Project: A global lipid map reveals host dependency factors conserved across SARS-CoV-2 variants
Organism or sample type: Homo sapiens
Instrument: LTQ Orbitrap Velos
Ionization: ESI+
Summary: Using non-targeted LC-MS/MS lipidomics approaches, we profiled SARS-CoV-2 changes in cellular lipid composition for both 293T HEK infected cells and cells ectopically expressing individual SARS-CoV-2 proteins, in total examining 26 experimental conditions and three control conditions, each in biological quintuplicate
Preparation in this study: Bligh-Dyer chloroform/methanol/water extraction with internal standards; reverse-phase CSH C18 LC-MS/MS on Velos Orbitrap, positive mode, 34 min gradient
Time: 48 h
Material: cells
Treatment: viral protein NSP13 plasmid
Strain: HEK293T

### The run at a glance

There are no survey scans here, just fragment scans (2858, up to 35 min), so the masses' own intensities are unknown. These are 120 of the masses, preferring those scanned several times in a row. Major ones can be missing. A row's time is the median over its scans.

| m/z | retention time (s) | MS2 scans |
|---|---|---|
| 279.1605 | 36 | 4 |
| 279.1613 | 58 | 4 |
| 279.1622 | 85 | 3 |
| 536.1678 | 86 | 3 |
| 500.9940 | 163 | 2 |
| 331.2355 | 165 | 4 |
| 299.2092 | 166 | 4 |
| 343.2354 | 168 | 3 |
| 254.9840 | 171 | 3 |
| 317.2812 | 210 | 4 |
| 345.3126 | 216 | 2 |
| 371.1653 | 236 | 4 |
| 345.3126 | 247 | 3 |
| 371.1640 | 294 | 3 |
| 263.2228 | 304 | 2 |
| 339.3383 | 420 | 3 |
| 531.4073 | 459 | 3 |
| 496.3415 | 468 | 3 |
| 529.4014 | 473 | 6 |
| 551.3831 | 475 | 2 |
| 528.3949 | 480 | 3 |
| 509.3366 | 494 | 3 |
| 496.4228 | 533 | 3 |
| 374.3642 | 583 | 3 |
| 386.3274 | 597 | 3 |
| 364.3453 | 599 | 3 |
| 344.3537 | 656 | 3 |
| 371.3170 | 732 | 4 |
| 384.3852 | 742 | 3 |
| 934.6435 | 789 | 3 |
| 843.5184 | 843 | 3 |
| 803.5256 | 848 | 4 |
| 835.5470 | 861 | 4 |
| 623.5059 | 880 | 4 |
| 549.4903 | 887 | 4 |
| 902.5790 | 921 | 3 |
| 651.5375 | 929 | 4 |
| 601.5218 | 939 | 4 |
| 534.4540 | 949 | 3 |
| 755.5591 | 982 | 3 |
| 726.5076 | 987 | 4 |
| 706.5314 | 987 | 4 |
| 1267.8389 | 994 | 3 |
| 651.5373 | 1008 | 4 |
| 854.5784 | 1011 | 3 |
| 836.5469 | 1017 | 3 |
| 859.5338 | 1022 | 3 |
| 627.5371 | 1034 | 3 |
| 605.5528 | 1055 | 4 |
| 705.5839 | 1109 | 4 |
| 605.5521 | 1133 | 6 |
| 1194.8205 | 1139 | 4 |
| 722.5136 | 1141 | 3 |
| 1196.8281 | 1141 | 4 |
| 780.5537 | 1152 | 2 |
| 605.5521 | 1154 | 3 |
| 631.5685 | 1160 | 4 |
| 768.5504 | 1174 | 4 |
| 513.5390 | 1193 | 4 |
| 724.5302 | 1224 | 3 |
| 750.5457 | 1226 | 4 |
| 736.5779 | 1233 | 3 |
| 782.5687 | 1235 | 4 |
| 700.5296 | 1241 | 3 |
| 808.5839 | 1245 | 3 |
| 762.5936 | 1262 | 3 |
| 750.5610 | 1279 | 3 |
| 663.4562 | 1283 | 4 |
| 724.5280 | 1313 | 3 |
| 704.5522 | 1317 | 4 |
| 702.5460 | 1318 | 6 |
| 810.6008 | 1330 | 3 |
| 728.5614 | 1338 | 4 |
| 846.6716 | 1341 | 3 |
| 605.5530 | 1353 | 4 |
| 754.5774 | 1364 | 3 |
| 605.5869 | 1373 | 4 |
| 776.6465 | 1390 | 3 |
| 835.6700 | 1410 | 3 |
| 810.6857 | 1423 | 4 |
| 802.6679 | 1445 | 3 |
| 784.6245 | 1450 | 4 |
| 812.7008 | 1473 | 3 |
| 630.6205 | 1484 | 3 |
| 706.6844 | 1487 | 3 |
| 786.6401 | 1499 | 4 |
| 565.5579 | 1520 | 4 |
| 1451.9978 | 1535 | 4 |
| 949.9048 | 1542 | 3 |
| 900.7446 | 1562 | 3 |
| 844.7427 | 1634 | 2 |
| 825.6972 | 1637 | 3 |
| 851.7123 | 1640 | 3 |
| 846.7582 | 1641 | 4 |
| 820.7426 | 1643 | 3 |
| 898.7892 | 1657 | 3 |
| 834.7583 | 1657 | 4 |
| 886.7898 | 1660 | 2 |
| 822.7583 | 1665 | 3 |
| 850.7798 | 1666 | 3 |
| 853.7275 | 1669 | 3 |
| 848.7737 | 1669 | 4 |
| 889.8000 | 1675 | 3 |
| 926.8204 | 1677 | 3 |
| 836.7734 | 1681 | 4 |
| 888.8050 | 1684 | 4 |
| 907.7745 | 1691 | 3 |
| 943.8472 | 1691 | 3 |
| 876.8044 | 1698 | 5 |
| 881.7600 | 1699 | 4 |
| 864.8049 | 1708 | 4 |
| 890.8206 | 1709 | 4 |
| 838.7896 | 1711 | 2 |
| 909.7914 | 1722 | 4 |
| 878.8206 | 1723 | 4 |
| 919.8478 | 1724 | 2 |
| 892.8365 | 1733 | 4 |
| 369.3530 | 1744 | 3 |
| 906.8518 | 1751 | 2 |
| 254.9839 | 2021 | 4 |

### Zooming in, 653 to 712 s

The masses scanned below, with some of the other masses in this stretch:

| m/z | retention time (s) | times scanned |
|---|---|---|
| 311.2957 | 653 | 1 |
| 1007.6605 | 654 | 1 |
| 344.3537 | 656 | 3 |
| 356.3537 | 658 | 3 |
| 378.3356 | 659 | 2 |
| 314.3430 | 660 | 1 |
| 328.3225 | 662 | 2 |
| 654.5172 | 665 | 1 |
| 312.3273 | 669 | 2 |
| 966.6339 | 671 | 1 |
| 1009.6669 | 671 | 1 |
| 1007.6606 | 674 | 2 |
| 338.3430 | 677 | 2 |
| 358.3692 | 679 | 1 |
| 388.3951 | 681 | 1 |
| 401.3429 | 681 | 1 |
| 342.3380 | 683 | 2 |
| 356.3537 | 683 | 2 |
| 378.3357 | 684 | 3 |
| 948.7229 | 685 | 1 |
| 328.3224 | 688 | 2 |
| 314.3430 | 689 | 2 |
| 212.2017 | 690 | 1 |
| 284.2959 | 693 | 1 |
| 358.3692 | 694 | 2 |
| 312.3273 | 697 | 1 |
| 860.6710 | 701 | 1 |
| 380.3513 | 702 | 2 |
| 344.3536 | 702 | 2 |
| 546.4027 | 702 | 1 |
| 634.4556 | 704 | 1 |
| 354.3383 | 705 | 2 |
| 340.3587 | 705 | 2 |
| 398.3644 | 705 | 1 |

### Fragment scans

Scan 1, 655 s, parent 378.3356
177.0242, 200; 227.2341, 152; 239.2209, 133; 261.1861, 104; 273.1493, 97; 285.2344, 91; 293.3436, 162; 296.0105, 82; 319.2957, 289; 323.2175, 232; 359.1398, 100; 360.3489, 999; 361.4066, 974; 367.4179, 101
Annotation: Composition C22H45NNaO2+; not identified further. Another ion of the same compound would help confirm this. Some main peaks are unassigned, so the spectrum may be mixed.

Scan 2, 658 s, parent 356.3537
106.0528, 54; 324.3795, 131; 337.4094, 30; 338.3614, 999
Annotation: Composition C22H46NO2+; not identified further. Some main peaks are unassigned, so the spectrum may be mixed.

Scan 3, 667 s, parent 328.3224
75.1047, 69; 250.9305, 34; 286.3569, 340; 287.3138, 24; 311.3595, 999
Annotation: Composition C20H42NO2+; not identified further. Some main peaks are unassigned, so the spectrum may be mixed.

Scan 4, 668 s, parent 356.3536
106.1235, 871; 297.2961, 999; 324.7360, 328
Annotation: Composition C22H46NO2+; not identified further.

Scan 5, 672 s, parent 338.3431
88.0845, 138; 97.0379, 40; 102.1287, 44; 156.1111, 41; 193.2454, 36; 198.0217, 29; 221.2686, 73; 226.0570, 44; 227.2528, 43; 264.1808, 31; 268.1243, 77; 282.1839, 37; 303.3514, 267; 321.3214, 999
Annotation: Ion formula probably C22H44NO+.

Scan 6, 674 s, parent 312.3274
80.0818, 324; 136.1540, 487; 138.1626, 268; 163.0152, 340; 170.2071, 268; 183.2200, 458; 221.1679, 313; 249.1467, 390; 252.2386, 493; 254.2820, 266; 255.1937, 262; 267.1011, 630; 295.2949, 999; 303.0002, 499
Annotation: Ion formula probably C20H42NO+. This scan alone may not settle the call. Some main peaks are unassigned, so the spectrum may be mixed.

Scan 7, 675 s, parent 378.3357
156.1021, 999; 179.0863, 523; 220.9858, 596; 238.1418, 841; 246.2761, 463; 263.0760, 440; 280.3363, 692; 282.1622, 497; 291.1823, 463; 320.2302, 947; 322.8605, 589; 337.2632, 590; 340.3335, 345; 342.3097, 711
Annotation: Ion formula probably C22H45NNaO2+. Another ion of the same compound would help confirm this. Some main peaks are unassigned, so the spectrum may be mixed.

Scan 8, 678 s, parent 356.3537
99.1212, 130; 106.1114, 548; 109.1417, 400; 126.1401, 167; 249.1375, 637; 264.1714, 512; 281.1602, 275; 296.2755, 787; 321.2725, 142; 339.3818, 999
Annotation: Ion formula probably C22H46NO2+. Some main peaks are unassigned, so the spectrum may be mixed.

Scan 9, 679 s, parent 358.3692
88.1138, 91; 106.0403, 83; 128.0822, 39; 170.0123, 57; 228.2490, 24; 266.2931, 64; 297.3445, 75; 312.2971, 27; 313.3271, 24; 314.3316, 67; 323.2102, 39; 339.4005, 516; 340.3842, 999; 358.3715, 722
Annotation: Ion formula probably C22H48NO2+.

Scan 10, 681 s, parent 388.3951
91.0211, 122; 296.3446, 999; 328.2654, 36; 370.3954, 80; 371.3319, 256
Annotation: Composition C27H50N+; not identified further. (p = 0.99).
Ranked candidates:
- 0.41 N-Benzyldimethylstearyl ammonium, CCCCCCCCCCCCCCCCCC[N+](C)(C)Cc1ccccc1 as [M]+
- 0.05 CC(C)CCCC(C)C1CCC2C3CCC4CC(N)CCC4(C)C3CCC12C as [M+H]+
- 0.54 something else

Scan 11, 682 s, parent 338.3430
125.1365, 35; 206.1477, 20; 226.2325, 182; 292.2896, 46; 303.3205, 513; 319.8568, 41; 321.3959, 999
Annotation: Ion formula probably C22H44NO+. This scan alone may not settle the call. Some main peaks are unassigned, so the spectrum may be mixed.

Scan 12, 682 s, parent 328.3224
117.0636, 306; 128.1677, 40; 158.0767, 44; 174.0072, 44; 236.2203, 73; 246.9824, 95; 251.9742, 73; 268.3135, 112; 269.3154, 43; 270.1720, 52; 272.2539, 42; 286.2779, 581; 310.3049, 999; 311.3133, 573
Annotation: Ion formula probably C20H42NO2+. Some main peaks are unassigned, so the spectrum may be mixed.

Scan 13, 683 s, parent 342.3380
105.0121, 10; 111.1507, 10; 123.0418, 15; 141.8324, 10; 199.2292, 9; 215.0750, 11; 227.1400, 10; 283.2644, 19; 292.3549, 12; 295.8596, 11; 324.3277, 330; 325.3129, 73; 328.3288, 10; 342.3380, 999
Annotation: Ion formula probably C21H44NO2+. This scan alone may not settle the call. (p = 0.79).
Assigned peaks:
- m/z 283.2644 C18H35O2+ (loss of C3H9N)
- m/z 324.3277 C21H42NO+ (loss of H2O)
- m/z 342.3380 C21H44NO2+ precursor

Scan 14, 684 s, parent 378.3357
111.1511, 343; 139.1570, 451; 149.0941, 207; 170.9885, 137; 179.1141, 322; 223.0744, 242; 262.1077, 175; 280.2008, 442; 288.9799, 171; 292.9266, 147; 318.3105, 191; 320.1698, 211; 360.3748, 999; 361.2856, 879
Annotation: Composition C22H45NNaO2+; not identified further. Another ion of the same compound would help confirm this. Some main peaks are unassigned, so the spectrum may be mixed.

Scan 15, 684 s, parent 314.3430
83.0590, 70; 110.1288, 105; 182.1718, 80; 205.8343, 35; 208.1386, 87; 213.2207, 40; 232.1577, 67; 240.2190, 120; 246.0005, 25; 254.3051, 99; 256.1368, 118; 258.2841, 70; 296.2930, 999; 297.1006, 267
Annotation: Ion formula probably C20H44NO+. This scan alone may not settle the call. Some main peaks are unassigned, so the spectrum may be mixed.

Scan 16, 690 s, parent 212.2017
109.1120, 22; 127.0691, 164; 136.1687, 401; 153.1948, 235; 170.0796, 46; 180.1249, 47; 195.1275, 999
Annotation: Ion formula probably C13H26NO+. Some main peaks are unassigned, so the spectrum may be mixed.

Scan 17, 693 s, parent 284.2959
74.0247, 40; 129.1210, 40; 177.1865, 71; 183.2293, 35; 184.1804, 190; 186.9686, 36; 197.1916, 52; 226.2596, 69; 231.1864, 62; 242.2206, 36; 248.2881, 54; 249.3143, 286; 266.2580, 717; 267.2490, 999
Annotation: Ion formula probably C18H38NO+. Some main peaks are unassigned, so the spectrum may be mixed.

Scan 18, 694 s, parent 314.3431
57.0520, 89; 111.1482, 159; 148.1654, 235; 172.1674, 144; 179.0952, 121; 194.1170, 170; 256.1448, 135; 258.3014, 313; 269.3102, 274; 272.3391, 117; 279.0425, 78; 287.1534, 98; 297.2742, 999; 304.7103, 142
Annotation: Ion formula probably C20H44NO+. This scan alone may not settle the call. Some main peaks are unassigned, so the spectrum may be mixed.

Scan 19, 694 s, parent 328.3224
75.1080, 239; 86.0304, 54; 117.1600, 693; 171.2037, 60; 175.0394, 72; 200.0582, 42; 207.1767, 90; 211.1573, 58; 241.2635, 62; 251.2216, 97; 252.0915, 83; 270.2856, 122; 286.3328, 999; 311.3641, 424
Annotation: Ion formula probably C20H42NO2+. Some main peaks are unassigned, so the spectrum may be mixed.

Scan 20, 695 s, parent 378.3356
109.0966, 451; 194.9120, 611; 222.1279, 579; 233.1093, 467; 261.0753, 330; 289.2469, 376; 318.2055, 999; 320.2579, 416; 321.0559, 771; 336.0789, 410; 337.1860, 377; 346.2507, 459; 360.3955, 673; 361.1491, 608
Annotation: Composition C22H45NNaO2+; not identified further. Another ion of the same compound would help confirm this. Some main peaks are unassigned, so the spectrum may be mixed.

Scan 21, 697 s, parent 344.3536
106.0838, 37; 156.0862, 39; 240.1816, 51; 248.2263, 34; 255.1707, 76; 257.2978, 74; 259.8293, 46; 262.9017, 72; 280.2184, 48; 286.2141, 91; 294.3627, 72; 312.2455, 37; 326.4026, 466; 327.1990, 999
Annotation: Ion formula probably C21H46NO2+. Some main peaks are unassigned, so the spectrum may be mixed.

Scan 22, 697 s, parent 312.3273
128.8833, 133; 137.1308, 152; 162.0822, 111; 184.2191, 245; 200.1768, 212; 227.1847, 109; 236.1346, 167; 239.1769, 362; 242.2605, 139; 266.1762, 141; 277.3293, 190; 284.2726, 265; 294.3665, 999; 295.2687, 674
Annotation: Ion formula probably C20H42NO+. This scan alone may not settle the call. Some main peaks are unassigned, so the spectrum may be mixed.

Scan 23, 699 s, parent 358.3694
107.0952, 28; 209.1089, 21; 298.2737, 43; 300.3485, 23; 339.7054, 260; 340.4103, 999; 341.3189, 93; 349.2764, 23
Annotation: Ion formula probably C22H48NO2+. Some main peaks are unassigned, so the spectrum may be mixed.

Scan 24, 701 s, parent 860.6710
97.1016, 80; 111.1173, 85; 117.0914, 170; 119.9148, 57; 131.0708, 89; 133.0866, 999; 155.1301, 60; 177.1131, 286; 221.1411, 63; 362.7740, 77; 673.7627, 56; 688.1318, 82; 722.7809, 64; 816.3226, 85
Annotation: Fragments with one fitting formula: 155.1301 C7H15N4+, 133.0866 C6H13O3+, 131.0708 C6H11O3+, 117.0914 C6H13O2+, 111.1173 C8H15+, 97.1016 C7H13+.

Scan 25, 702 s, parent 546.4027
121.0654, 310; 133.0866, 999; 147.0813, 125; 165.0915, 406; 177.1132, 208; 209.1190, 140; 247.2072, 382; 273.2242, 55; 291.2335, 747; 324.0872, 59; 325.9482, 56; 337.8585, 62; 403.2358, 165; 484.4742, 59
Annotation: [M+NH4]+ of C29H52O8; a weak lead is CCCCCCCCCc1ccc(OCCOCCOCCOCCOCCOCCOCCO)cc1 or something close to it. (p = 0.51).
Ranked candidates for C29H52O8 [M+NH4]+:
- 0.21 CCCCCCCCCc1ccc(OCCOCCOCCOCCOCCOCCOCCO)cc1
- 0.17 CCCCCCC(C)(C)c1ccc(OCCOCCOCCOCCOCCOCCOCCO)cc1
- 0.62 something else
Assigned peaks:
- m/z 121.0654 C8H9O+
- m/z 147.0813 C10H11O+
- m/z 165.0915 C10H13O2+
- m/z 209.1190 C12H17O3+
- m/z 247.2072 C17H27O+
- m/z 291.2335 C19H31O2+

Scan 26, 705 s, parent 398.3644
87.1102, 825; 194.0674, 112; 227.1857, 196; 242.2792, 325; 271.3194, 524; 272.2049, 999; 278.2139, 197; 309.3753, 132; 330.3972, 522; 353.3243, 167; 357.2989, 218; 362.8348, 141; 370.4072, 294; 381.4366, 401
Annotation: Ion formula probably C24H48NO3+. This scan alone may not settle the call. Some main peaks are unassigned, so the spectrum may be mixed.

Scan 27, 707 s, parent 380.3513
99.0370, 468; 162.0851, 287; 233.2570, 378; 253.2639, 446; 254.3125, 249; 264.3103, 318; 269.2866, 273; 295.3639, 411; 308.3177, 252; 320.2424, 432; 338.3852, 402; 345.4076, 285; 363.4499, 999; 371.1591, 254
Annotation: Ion formula probably C22H47NNaO2+. Another ion of the same compound would help confirm this. Some main peaks are unassigned, so the spectrum may be mixed.

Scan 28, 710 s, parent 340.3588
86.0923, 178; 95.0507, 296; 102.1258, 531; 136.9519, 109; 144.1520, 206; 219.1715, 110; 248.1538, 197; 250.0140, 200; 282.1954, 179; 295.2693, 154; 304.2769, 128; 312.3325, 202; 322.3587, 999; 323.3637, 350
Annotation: Ion formula probably C22H46NO+. This scan alone may not settle the call. Some main peaks are unassigned, so the spectrum may be mixed.

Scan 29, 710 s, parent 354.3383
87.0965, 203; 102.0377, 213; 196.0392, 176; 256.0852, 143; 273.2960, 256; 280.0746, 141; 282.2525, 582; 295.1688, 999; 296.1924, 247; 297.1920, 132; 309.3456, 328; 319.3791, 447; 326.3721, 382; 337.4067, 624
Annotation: Ion formula probably C22H44NO2+. This scan alone may not settle the call. Some main peaks are unassigned, so the spectrum may be mixed.

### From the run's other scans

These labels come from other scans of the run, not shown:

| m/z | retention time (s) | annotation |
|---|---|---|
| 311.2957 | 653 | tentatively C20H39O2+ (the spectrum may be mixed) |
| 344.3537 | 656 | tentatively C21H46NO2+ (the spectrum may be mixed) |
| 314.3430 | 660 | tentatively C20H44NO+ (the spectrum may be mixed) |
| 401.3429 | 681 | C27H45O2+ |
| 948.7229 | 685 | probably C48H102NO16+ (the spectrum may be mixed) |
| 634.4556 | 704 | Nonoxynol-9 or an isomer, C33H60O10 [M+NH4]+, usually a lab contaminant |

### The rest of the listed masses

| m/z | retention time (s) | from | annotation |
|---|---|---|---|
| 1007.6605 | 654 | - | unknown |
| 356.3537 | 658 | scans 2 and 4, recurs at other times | probably C22H46NO2+ (the spectrum may be mixed) (perhaps background, or a peak's tail) |
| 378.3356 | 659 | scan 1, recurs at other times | probably C22H45NNaO2+ (the spectrum may be mixed) (perhaps background, or a peak's tail) |
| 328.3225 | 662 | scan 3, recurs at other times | probably C20H42NO2+ (the spectrum may be mixed) (perhaps background, or a peak's tail) |
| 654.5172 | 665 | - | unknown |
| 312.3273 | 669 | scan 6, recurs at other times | tentatively C20H42NO+ (the spectrum may be mixed) (perhaps background, or a peak's tail) |
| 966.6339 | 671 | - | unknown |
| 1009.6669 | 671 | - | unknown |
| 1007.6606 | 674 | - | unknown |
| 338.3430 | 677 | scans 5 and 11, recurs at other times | tentatively C22H44NO+ (perhaps background, or a peak's tail) |
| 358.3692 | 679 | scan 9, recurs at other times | tentatively C22H48NO2+ (perhaps background, or a peak's tail) |
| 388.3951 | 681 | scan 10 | C27H50N+ |
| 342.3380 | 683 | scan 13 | tentatively C21H44NO2+ |
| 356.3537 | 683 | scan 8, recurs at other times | tentatively C22H46NO2+ (the spectrum may be mixed) (perhaps background, or a peak's tail) |
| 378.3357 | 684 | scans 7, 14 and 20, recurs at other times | tentatively C22H45NNaO2+ (the spectrum may be mixed) (perhaps background, or a peak's tail) |
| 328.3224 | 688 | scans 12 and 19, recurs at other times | tentatively C20H42NO2+ (the spectrum may be mixed) (perhaps background, or a peak's tail) |
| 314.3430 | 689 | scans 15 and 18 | tentatively C20H44NO+ (the spectrum may be mixed) |
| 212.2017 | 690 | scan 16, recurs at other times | tentatively C13H26NO+ (the spectrum may be mixed) (perhaps background, or a peak's tail) |
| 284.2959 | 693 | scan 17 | tentatively C18H38NO+ (the spectrum may be mixed) |
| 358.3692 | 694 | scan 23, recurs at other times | tentatively C22H48NO2+ (the spectrum may be mixed) (perhaps background, or a peak's tail) |
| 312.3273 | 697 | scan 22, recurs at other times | tentatively C20H42NO+ (the spectrum may be mixed) (perhaps background, or a peak's tail) |
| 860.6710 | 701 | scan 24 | unknown |
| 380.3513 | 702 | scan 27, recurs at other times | tentatively C22H47NNaO2+ (the spectrum may be mixed) (perhaps background, or a peak's tail) |
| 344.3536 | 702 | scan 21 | tentatively C21H46NO2+ (the spectrum may be mixed) |
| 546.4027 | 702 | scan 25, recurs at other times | tentatively CCCCCCCCCc1ccc(OCCOCCOCCOCCOCCOCCOCCO)cc1 or an isomer, C29H52O8 [M+NH4]+, usually a lab contaminant (perhaps background, or a peak's tail) |
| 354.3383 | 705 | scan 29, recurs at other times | tentatively C22H44NO2+ (the spectrum may be mixed) (perhaps background, or a peak's tail) |
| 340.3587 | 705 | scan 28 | tentatively C22H46NO+ (the spectrum may be mixed) |
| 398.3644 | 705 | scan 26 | tentatively C24H48NO3+ (the spectrum may be mixed) |